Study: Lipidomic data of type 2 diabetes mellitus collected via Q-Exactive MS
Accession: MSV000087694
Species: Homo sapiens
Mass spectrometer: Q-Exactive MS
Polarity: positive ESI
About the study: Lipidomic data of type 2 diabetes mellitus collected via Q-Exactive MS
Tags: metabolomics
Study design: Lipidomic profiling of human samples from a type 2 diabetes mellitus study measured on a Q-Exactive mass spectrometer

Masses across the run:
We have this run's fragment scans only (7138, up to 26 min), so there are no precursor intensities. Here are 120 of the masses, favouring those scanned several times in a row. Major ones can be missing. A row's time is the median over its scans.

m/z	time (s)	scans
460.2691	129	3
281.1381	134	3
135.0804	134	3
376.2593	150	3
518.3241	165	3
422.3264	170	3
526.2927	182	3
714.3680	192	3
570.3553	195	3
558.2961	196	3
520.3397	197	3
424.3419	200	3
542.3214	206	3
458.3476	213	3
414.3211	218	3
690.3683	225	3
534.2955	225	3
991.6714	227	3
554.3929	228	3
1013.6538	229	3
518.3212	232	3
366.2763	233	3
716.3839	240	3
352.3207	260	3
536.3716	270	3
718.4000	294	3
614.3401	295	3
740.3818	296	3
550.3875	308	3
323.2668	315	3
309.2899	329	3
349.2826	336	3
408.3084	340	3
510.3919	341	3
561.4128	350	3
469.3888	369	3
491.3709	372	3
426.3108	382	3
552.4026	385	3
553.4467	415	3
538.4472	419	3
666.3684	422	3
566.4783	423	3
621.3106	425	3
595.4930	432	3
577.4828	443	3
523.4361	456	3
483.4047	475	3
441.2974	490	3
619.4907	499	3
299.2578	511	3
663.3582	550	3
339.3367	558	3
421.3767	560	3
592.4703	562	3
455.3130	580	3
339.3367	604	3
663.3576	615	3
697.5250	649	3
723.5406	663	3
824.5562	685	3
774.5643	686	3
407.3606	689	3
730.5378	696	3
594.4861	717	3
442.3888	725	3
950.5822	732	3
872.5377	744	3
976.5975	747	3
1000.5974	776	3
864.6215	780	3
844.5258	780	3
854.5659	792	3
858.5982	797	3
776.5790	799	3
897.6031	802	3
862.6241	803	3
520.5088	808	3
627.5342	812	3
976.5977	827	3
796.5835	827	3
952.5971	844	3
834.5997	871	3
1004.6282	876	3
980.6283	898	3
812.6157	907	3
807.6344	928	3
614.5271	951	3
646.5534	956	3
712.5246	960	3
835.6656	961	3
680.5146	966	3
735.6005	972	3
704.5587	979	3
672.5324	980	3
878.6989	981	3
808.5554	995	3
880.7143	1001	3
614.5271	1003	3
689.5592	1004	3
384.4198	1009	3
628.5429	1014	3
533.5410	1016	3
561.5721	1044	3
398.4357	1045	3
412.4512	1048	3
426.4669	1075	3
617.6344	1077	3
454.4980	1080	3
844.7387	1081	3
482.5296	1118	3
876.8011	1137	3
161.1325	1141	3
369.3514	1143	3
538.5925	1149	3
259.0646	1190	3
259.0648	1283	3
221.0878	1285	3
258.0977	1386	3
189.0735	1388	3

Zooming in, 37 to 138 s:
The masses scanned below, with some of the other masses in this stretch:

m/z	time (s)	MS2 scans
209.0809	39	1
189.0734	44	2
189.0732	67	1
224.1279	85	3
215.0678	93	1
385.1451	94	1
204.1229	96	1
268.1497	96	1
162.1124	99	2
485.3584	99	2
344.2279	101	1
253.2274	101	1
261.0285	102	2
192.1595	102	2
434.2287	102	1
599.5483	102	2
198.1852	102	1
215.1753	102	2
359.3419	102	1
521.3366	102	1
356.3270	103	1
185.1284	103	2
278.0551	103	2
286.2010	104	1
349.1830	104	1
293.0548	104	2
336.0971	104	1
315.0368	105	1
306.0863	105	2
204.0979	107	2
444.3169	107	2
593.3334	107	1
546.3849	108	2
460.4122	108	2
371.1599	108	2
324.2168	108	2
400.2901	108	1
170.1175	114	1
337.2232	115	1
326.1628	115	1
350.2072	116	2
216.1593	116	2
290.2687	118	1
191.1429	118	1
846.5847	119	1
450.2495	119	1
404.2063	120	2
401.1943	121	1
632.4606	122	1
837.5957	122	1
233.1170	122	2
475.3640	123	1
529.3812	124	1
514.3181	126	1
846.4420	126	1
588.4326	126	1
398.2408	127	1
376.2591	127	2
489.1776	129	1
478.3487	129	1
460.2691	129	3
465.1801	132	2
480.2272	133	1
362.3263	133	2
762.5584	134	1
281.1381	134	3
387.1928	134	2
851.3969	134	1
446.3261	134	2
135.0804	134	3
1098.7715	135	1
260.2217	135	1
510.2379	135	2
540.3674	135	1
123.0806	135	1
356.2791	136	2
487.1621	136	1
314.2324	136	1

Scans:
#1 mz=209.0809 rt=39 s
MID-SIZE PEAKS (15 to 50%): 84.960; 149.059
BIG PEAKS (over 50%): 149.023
Best ion formula, uncertain: C11H13O4+. This spectrum alone may not be enough to confirm it. Estimated probability 0.83.
Chance of each structure for C11H12O4 [M+H]+: 2-propoxycarbonylbenzoic acid, CCCOC(=O)c1ccccc1C(=O)O 15%; something else 85%
Annotated peaks: 149.023 C8H5O3+ (C3H8O lost)

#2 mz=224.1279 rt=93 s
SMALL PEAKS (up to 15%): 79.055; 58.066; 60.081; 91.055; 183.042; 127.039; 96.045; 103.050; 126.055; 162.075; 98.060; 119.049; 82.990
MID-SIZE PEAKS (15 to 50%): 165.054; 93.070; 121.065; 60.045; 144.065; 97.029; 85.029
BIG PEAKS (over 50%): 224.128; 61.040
Best ion formula, uncertain: C12H18NO3+. Estimated probability 0.77.
Annotated peaks: 58.066 C3H8N+ (C9H10O3 lost); 60.045 C2H6NO+ (C10H12O2 lost); 60.081 C3H10N+ (C9H8O3 lost); 79.055 C6H7+ (C6H11NO3 lost); 85.029 C4H5O2+ (C8H13NO lost); 91.055 C7H7+ (C5H11NO3 lost); 93.070 C7H9+ (C5H9NO3 lost); 96.045 C5H6NO+ (C7H12O2 lost); 97.029 C5H5O2+ (C7H13NO lost); 121.065 C8H9O+ (C4H9NO2 lost); 127.039 C6H7O3+ (C6H11N lost); 144.065 C6H10NO3+ (C6H8 lost); 165.054 C9H9O3+ (C3H9N lost); 224.128 C12H18NO3+ precursor

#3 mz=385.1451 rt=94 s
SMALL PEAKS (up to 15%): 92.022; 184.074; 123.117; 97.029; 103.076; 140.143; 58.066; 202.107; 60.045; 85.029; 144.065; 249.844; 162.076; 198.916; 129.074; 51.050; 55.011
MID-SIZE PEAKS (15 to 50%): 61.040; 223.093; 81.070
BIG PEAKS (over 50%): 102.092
Best ion formula, uncertain: C13H25N2O11+. Another ion of the same compound would help confirm this. Estimated probability 0.82.
Annotated peaks: 58.066 C3H8N+; 60.045 C2H6NO+; 81.070 C6H9+; 85.029 C4H5O2+; 97.029 C5H5O2+; 102.092 C5H12NO+; 103.076 C5H11O2+; 123.117 C9H15+; 140.143 C9H18N+; 144.065 C6H10NO3+; 162.076 C6H12NO4+; 202.107 C9H16NO4+ (C4H9NO7 lost); 223.093 C7H15N2O6+ (C6H10O5 lost)

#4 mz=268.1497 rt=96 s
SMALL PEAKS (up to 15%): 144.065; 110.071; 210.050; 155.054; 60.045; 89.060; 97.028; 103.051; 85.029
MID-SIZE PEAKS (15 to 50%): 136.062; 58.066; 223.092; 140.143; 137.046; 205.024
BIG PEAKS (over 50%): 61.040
Mass differences fit C2H7N to 223.092. Fragments with one fitting formula: 137.046 C5H5N4O+, 136.062 C5H6N5+, 110.071 C5H8N3+. Often a marker: 136.062 (protonated adenine); isomers are possible. Formula: undetermined. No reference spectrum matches.

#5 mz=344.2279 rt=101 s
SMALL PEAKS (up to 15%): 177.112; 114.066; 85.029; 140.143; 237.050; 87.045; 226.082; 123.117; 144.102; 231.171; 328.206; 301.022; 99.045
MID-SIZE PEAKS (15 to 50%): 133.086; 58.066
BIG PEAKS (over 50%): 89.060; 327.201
heptaethylene glycol, OCCOCCOCCOCCOCCOCCOCCO; C14H30O8, [M+NH4]+. No standard was run. Estimated probability 0.92.
Chance of each structure for C14H30O8 [M+NH4]+: heptaethylene glycol, OCCOCCOCCOCCOCCOCCOCCO 92%; something else 8%
Annotated peaks: 85.029 C4H5O2+; 87.045 C4H7O2+; 89.060 C4H9O2+ (piece *CCOCCO); 123.117 C9H15+; 133.086 C6H13O3+ (piece *CCOCCOCCO); 177.112 C8H17O4+ (piece *CCOCCOCCOCCO)

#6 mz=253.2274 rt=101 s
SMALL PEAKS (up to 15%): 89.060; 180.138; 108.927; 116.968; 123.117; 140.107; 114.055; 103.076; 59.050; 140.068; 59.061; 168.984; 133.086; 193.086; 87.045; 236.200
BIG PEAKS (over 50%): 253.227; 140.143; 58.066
Best ion formula, uncertain: C15H29N2O+. Estimated probability 0.53.
Annotated peaks: 58.066 C3H8N+ (C12H21NO lost); 59.050 C3H7O+ (C12H22N2 lost); 59.061 C2H7N2+ (C13H22O lost); 123.117 C9H15+ (C6H14N2O lost); 140.107 C8H14NO+ (C7H15N lost); 140.143 C9H18N+ (C6H11NO lost); 180.138 C11H18NO+ (C4H11N lost); 253.227 C15H29N2O+ precursor

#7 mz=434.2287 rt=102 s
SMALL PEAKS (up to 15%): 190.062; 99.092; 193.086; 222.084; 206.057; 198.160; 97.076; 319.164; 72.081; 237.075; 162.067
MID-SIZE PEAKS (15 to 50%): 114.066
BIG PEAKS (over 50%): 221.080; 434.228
Tentatively COc1cc(C=CC(=O)N2CC[N+]([O-])(CC(=O)N3CCCC3)CC2)cc(OC)c1OC or a related isomer (C22H31N3O6, [M+H]+). Estimated probability 0.51.
Chance of each structure for C22H31N3O6 [M+H]+: COc1cc(C=CC(=O)N2CC[N+]([O-])(CC(=O)N3CCCC3)CC2)cc(OC)c1OC 36%; COc1cc(C=CC(=O)N2CCN(CC(=O)N3CCOCC3)CC2)cc(OC)c1OC (in silico) 5%; something else 59%
Annotated peaks: 97.076 C5H9N2+; 99.092 C5H11N2+; 114.066 C4H8N3O+; 190.062 C9H8N3O2+; 193.086 C11H13O3+; 198.160 C10H20N3O+; 206.057 C9H8N3O3+; 221.080 C10H11N3O3+•; 434.228 C22H32N3O6+ precursor

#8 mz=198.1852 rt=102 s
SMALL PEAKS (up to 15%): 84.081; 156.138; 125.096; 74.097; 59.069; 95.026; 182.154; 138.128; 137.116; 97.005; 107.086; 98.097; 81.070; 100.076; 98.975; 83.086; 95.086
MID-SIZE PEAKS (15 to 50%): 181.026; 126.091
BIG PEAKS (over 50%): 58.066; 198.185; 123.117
C12H24NO+; most likely C12H23NO as [M+H]+. No structure assigned. Estimated probability 0.83.
Annotated peaks: 58.066 C3H8N+ (C9H16O lost); 74.097 C4H12N+ (C8H12O lost); 81.070 C6H9+ (C6H15NO lost); 84.081 C5H10N+ (C7H14O lost); 98.097 C6H12N+ (C6H12O lost); 107.086 C8H11+; 123.117 C9H15+ (C3H9NO lost); 125.096 C8H13O+ (C4H11N lost); 126.091 C7H12NO+ (C5H12 lost); 138.128 C9H16N+ (C3H8O lost); 156.138 C9H18NO+ (C3H6 lost); 182.154 C11H20NO+ (CH4 lost); 198.185 C12H24NO+ precursor

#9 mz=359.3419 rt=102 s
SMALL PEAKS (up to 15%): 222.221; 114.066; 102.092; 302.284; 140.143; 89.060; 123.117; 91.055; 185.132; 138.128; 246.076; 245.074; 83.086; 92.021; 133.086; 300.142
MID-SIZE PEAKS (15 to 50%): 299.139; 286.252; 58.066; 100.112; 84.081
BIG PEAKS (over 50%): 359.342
C24H43N2+; most likely C24H42N2 as [M+H]+. No structure assigned.

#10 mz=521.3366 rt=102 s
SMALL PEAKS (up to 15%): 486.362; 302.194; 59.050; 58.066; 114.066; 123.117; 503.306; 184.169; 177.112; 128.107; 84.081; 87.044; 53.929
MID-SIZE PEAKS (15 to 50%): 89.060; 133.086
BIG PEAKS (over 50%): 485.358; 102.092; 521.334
Fragments with one fitting formula: 133.086 C6H13O3+, 123.117 C9H15+, 114.066 C4H8N3O+, 102.092 C5H12NO+, 89.060 C4H9O2+. Often a marker: 133.086 (polyethylene glycol unit), 89.060 (polyethylene glycol unit); isomers are possible. Formula: undetermined. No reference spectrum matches.

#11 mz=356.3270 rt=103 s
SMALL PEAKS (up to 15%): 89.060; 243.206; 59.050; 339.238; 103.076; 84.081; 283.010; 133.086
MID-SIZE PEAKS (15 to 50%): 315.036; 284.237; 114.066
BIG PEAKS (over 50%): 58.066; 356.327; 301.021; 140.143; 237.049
Fragments with one fitting formula: 140.143 C9H18N+, 114.066 C4H8N3O+, 103.076 C5H11O2+, 89.060 C4H9O2+, 84.081 C5H10N+. Formula: undetermined. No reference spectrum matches.

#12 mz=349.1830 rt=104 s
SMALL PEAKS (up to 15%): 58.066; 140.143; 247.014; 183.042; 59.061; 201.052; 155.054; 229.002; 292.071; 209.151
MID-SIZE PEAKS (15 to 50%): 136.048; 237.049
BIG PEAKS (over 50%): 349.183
Comes out with scan 5, and the two masses fit one molecule, C14H30O8, as [M+NH4]+ there and [M+Na]+ here. That would make the ion C14H30NaO8+.

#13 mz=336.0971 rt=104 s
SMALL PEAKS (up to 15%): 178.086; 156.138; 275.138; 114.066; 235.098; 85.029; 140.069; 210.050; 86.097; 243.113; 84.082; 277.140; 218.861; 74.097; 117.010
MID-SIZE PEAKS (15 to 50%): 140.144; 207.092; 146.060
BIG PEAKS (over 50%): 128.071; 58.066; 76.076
Fragments with one fitting formula: 128.071 C6H10NO2+, 114.066 C4H8N3O+, 85.029 C4H5O2+, 76.076 C3H10NO+. Formula: undetermined. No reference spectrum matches.

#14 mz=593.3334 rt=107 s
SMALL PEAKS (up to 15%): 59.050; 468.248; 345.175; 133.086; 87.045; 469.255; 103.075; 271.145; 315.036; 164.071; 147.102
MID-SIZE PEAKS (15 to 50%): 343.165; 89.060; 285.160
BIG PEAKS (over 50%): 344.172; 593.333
C33H45N4O6+; most likely C33H44N4O6 as [M+H]+. No structure assigned.

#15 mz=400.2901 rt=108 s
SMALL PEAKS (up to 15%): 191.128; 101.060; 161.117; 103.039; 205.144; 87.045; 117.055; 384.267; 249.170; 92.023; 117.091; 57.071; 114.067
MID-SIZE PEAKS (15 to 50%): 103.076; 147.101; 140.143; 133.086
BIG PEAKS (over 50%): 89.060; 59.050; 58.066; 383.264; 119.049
Best ion formula, uncertain: C18H42NO8+. Estimated probability 0.81. Likely class: Organooxygen compounds.
Annotated peaks: 57.071 C4H9+; 59.050 C3H7O+; 87.045 C4H7O2+; 89.060 C4H9O2+; 101.060 C5H9O2+; 103.039 C4H7O3+; 103.076 C5H11O2+; 117.055 C5H9O3+; 117.091 C6H13O2+; 119.049 C8H7O+; 133.086 C6H13O3+; 147.101 C7H15O3+; 161.117 C8H17O3+; 191.128 C9H19O4+; 205.144 C10H21O4+; 383.264 C18H39O8+ (NH3 lost)

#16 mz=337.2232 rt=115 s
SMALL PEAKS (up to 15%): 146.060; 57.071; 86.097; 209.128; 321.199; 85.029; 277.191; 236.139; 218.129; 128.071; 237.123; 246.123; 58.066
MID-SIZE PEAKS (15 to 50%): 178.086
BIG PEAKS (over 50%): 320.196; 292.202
Best ion formula, uncertain: C17H29N4O3+.

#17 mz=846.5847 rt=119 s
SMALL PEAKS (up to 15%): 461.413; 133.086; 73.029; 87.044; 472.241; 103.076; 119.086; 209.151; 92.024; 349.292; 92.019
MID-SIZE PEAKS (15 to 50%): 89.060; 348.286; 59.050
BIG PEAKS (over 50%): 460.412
Fragments with one fitting formula: 133.086 C6H13O3+, 89.060 C4H9O2+, 87.044 C4H7O2+, 73.029 C3H5O2+. Often a marker: 89.060 (polyethylene glycol unit); isomers are possible. Formula: undetermined. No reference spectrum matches.

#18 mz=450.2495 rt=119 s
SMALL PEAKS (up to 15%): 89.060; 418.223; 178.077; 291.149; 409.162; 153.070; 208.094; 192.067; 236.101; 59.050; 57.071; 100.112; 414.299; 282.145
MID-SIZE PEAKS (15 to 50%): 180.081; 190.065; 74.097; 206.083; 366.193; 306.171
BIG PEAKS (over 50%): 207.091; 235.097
Tentatively CCCCC(=O)N(Cc1ccc(-c2ccccc2-c2nn[nH]n2)cc1)C(C(=O)OC)C(C)C (C25H31N5O3, [M+H]+). Estimated probability 0.54.
Chance of each structure for C25H31N5O3 [M+H]+: CCCCC(=O)N(Cc1ccc(-c2ccccc2-c2nn[nH]n2)cc1)C(C(=O)OC)C(C)C 54%; CCCCC(=O)N(Cc1ccc(-c2ccccc2-c2nn[nH]n2)cc1)C(CCC)C(=O)OC 4%; something else 42%
Annotated peaks: 57.071 C4H9+; 59.050 C3H7O+; 74.097 C4H12N+; 100.112 C6H14N+; 153.070 C12H9+; 180.081 C13H10N+; 190.065 C14H8N+; 206.083 C14H10N2+•; 207.091 C14H11N2+; 366.193 C20H24N5O2+ (C5H8O lost)

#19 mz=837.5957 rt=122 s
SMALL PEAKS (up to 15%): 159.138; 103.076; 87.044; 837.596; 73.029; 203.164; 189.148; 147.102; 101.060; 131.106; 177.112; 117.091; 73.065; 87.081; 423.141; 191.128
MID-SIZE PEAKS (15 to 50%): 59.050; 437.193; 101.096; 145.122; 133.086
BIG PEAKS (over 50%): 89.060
Best ion formula, uncertain: C40H86NO16+. What was isolated is the M+1 isotope of that ion. Estimated probability 0.66.

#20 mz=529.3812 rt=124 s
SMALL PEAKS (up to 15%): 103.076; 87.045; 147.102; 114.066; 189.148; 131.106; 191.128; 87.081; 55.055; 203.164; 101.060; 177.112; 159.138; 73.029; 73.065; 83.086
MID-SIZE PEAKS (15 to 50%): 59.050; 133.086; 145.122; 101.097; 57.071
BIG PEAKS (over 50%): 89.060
Fragments with one fitting formula: 147.102 C7H15O3+, 133.086 C6H13O3+, 114.066 C4H8N3O+, 103.076 C5H11O2+, 101.097 C6H13O+, 101.060 C5H9O2+, 89.060 C4H9O2+, 87.081 C5H11O+, 87.045 C4H7O2+, 83.086 C6H11+, 73.065 C4H9O+, 73.029 C3H5O2+. Often a marker: 133.086 (polyethylene glycol unit), 89.060 (polyethylene glycol unit); isomers are possible. Formula: undetermined. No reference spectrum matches.

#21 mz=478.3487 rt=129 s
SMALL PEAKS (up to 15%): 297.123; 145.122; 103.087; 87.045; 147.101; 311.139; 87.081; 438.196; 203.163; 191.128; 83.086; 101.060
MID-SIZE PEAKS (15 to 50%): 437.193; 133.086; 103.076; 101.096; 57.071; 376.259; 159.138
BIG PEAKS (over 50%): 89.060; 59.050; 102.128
Fragments with one fitting formula: 103.087 C4H11N2O+, 103.076 C5H11O2+, 102.128 C6H16N+, 101.096 C6H13O+, 101.060 C5H9O2+, 89.060 C4H9O2+, 87.081 C5H11O+, 87.045 C4H7O2+, 83.086 C6H11+. Often a marker: 89.060 (polyethylene glycol unit); isomers are possible. Formula: undetermined. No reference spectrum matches.

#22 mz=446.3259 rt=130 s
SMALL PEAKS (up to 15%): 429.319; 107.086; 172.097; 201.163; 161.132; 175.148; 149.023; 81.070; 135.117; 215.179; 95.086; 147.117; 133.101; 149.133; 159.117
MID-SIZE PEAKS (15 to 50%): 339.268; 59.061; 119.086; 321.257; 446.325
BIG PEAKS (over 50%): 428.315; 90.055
Composition C27H44NO4+; not identified further.

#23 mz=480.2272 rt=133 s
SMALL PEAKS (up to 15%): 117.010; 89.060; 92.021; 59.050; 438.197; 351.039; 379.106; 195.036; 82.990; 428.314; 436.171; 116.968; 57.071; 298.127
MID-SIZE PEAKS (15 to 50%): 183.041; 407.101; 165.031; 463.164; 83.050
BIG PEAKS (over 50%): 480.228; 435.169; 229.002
Fragments with one fitting formula: 89.060 C4H9O2+, 83.050 C5H7O+. Often a marker: 89.060 (polyethylene glycol unit); isomers are possible. Formula: undetermined. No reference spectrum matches.

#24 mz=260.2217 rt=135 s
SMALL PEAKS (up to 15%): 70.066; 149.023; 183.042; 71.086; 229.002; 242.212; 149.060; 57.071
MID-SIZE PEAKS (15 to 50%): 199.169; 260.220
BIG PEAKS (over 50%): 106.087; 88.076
[M+H]+ of C14H29NO3, probably N,N-bis(2-hydroxyethyl)decanamide, CCCCCCCCCC(=O)N(CCO)CCO. Estimated probability 0.76.
Chance of each structure for C14H29NO3 [M+H]+: N,N-bis(2-hydroxyethyl)decanamide, CCCCCCCCCC(=O)N(CCO)CCO 76%; something else 24%
Annotated peaks: 70.066 C4H8N+ (C10H22O3 lost); 71.086 C5H11+ (piece *CCCCC); 88.076 C4H10NO+ (C10H20O2 lost); 106.087 C4H12NO2+ (piece *N(CCO)CCO); 199.169 C12H23O2+ (C2H7NO lost); 242.212 C14H28NO2+ (H2O lost); 260.220 C14H30NO3+ precursor

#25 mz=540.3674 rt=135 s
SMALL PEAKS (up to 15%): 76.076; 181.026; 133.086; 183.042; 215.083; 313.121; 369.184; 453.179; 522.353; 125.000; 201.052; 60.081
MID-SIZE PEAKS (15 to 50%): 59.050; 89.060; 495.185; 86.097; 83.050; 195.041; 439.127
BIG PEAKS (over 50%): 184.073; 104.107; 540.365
A weak lead: LPC 18:0;O, C26H54NO8P, [M+H]+. Estimated probability 0.76.
Annotated peaks: 59.050 C3H7O+; 60.081 C3H10N+; 76.076 C3H10NO+; 83.050 C5H7O+; 86.097 C5H12N+; 89.060 C4H9O2+; 104.107 C5H14NO+; 125.000 C2H6O4P+; 133.086 C6H13O3+; 181.026 C5H10O5P+; 183.042 C5H12O5P+; 184.073 C5H15NO4P+; 201.052 C5H14O6P+; 215.083 C10H16O3P+; 540.365 C26H55NO8P+ precursor

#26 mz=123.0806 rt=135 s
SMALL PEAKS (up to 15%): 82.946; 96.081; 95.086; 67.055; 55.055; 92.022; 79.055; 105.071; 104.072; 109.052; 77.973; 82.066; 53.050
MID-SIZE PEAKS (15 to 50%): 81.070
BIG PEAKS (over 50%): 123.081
Best ion formula, uncertain: C8H11O+. A better scan would help confirm this. Estimated probability 0.75.
Annotated peaks: 55.055 C4H7+ (C4H4O lost); 67.055 C5H7+ (C3H4O lost); 79.055 C6H7+ (C2H4O lost); 81.070 C6H9+ (C2H2O lost); 95.086 C7H11+ (CO lost); 105.071 C8H9+ (H2O lost); 123.081 C8H11O+ precursor

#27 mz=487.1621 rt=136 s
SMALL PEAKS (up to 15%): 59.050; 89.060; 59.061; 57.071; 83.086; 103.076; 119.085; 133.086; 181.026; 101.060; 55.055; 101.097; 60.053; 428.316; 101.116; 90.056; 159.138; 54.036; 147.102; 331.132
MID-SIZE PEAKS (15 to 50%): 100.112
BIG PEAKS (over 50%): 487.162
Best ion formula, uncertain: C20H34NaO8P2+. Another ion of the same compound would help confirm this. Estimated probability 0.63.
Annotated peaks: 55.055 C4H7+; 57.071 C4H9+; 59.050 C3H7O+; 83.086 C6H11+; 89.060 C4H9O2+; 101.060 C5H9O2+; 101.097 C6H13O+; 103.076 C5H11O2+; 119.085 C9H11+; 133.086 C6H13O3+; 147.102 C7H15O3+; 159.138 C9H19O2+; 487.162 C20H34NaO8P2+ precursor

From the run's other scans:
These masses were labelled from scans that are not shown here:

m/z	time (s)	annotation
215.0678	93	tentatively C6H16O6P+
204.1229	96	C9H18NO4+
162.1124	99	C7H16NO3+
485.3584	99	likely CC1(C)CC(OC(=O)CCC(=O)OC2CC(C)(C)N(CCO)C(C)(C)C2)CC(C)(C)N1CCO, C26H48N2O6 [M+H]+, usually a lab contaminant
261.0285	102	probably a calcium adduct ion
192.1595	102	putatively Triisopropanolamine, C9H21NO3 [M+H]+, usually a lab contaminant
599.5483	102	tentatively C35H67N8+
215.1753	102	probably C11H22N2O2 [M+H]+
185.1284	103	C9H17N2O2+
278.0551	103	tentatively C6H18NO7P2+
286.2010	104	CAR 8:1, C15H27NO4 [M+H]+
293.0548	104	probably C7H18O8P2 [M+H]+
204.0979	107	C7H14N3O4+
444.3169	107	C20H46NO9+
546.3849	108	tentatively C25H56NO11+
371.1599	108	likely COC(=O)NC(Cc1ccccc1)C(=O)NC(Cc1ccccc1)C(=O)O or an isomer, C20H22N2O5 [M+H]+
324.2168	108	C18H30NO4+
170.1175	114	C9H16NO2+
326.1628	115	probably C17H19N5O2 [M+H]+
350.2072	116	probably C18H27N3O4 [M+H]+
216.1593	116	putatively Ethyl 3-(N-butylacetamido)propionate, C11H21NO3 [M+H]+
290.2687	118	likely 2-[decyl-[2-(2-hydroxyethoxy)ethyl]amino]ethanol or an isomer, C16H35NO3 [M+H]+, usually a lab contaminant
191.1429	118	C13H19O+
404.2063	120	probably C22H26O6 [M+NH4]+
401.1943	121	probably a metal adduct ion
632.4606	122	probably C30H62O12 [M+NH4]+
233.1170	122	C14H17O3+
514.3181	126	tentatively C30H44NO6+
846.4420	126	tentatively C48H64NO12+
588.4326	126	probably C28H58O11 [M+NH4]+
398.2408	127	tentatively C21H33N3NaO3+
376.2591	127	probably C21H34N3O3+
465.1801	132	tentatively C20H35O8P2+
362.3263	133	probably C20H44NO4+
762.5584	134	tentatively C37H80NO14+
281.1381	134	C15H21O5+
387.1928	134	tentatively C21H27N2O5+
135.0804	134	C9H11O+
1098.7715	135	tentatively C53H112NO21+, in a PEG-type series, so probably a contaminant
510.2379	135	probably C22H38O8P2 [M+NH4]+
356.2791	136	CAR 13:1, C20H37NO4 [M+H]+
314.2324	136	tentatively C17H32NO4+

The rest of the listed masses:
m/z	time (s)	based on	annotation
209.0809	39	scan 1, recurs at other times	tentatively C11H13O4+ (perhaps background, or a peak's tail)
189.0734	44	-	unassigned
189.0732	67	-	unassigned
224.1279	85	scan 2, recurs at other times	tentatively C12H18NO3+ (perhaps background, or a peak's tail)
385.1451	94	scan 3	tentatively C13H25N2O11+
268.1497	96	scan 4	unassigned
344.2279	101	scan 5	heptaethylene glycol, C14H30O8 [M+NH4]+, usually a lab contaminant
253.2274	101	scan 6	tentatively C15H29N2O+
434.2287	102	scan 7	tentatively COc1cc(C=CC(=O)N2CC[N+]([O-])(CC(=O)N3CCCC3)CC2)cc(OC)c1OC or an isomer, C22H31N3O6 [M+H]+
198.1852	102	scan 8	probably C12H23NO [M+H]+
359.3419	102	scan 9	probably C24H42N2 [M+H]+
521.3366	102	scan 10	unassigned
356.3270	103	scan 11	unassigned
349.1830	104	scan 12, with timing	probably [M+Na]+ of the molecule that gives 344.2279 (heptaethylene glycol), usually a lab contaminant
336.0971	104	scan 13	unassigned
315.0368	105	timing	probably [M+Na]+ of the molecule that gives 293.0548 (C7H18O8P2)
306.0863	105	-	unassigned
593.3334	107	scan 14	probably C33H44N4O6 [M+H]+
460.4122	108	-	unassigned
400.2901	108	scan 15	tentatively C18H42NO8+
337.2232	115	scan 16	tentatively C17H29N4O3+
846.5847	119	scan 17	unassigned
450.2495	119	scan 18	tentatively CCCCC(=O)N(Cc1ccc(-c2ccccc2-c2nn[nH]n2)cc1)C(C(=O)OC)C(C)C, C25H31N5O3 [M+H]+
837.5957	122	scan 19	perhaps an isotope peak of C40H86NO16+
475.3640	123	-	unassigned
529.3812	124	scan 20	unassigned
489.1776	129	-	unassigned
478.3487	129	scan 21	unassigned
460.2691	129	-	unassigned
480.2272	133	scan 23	unassigned
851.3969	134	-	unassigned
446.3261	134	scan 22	probably C27H44NO4+
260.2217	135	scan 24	likely N,N-bis(2-hydroxyethyl)decanamide, C14H29NO3 [M+H]+, usually a lab contaminant
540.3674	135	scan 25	tentatively LPC 18:0;O, C26H54NO8P [M+H]+
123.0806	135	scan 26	tentatively C8H11O+
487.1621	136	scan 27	tentatively C20H34NaO8P2+

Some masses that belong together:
- At 101 s, 2 masses probably come from one molecule, heptaethylene glycol (C14H30O8), usually a lab contaminant: 344.2279 [M+NH4]+ and 349.1830 [M+Na]+.
- At 104 s, 2 masses probably come from one molecule, C7H18O8P2: 293.0548 [M+H]+ and 315.0368 [M+Na]+.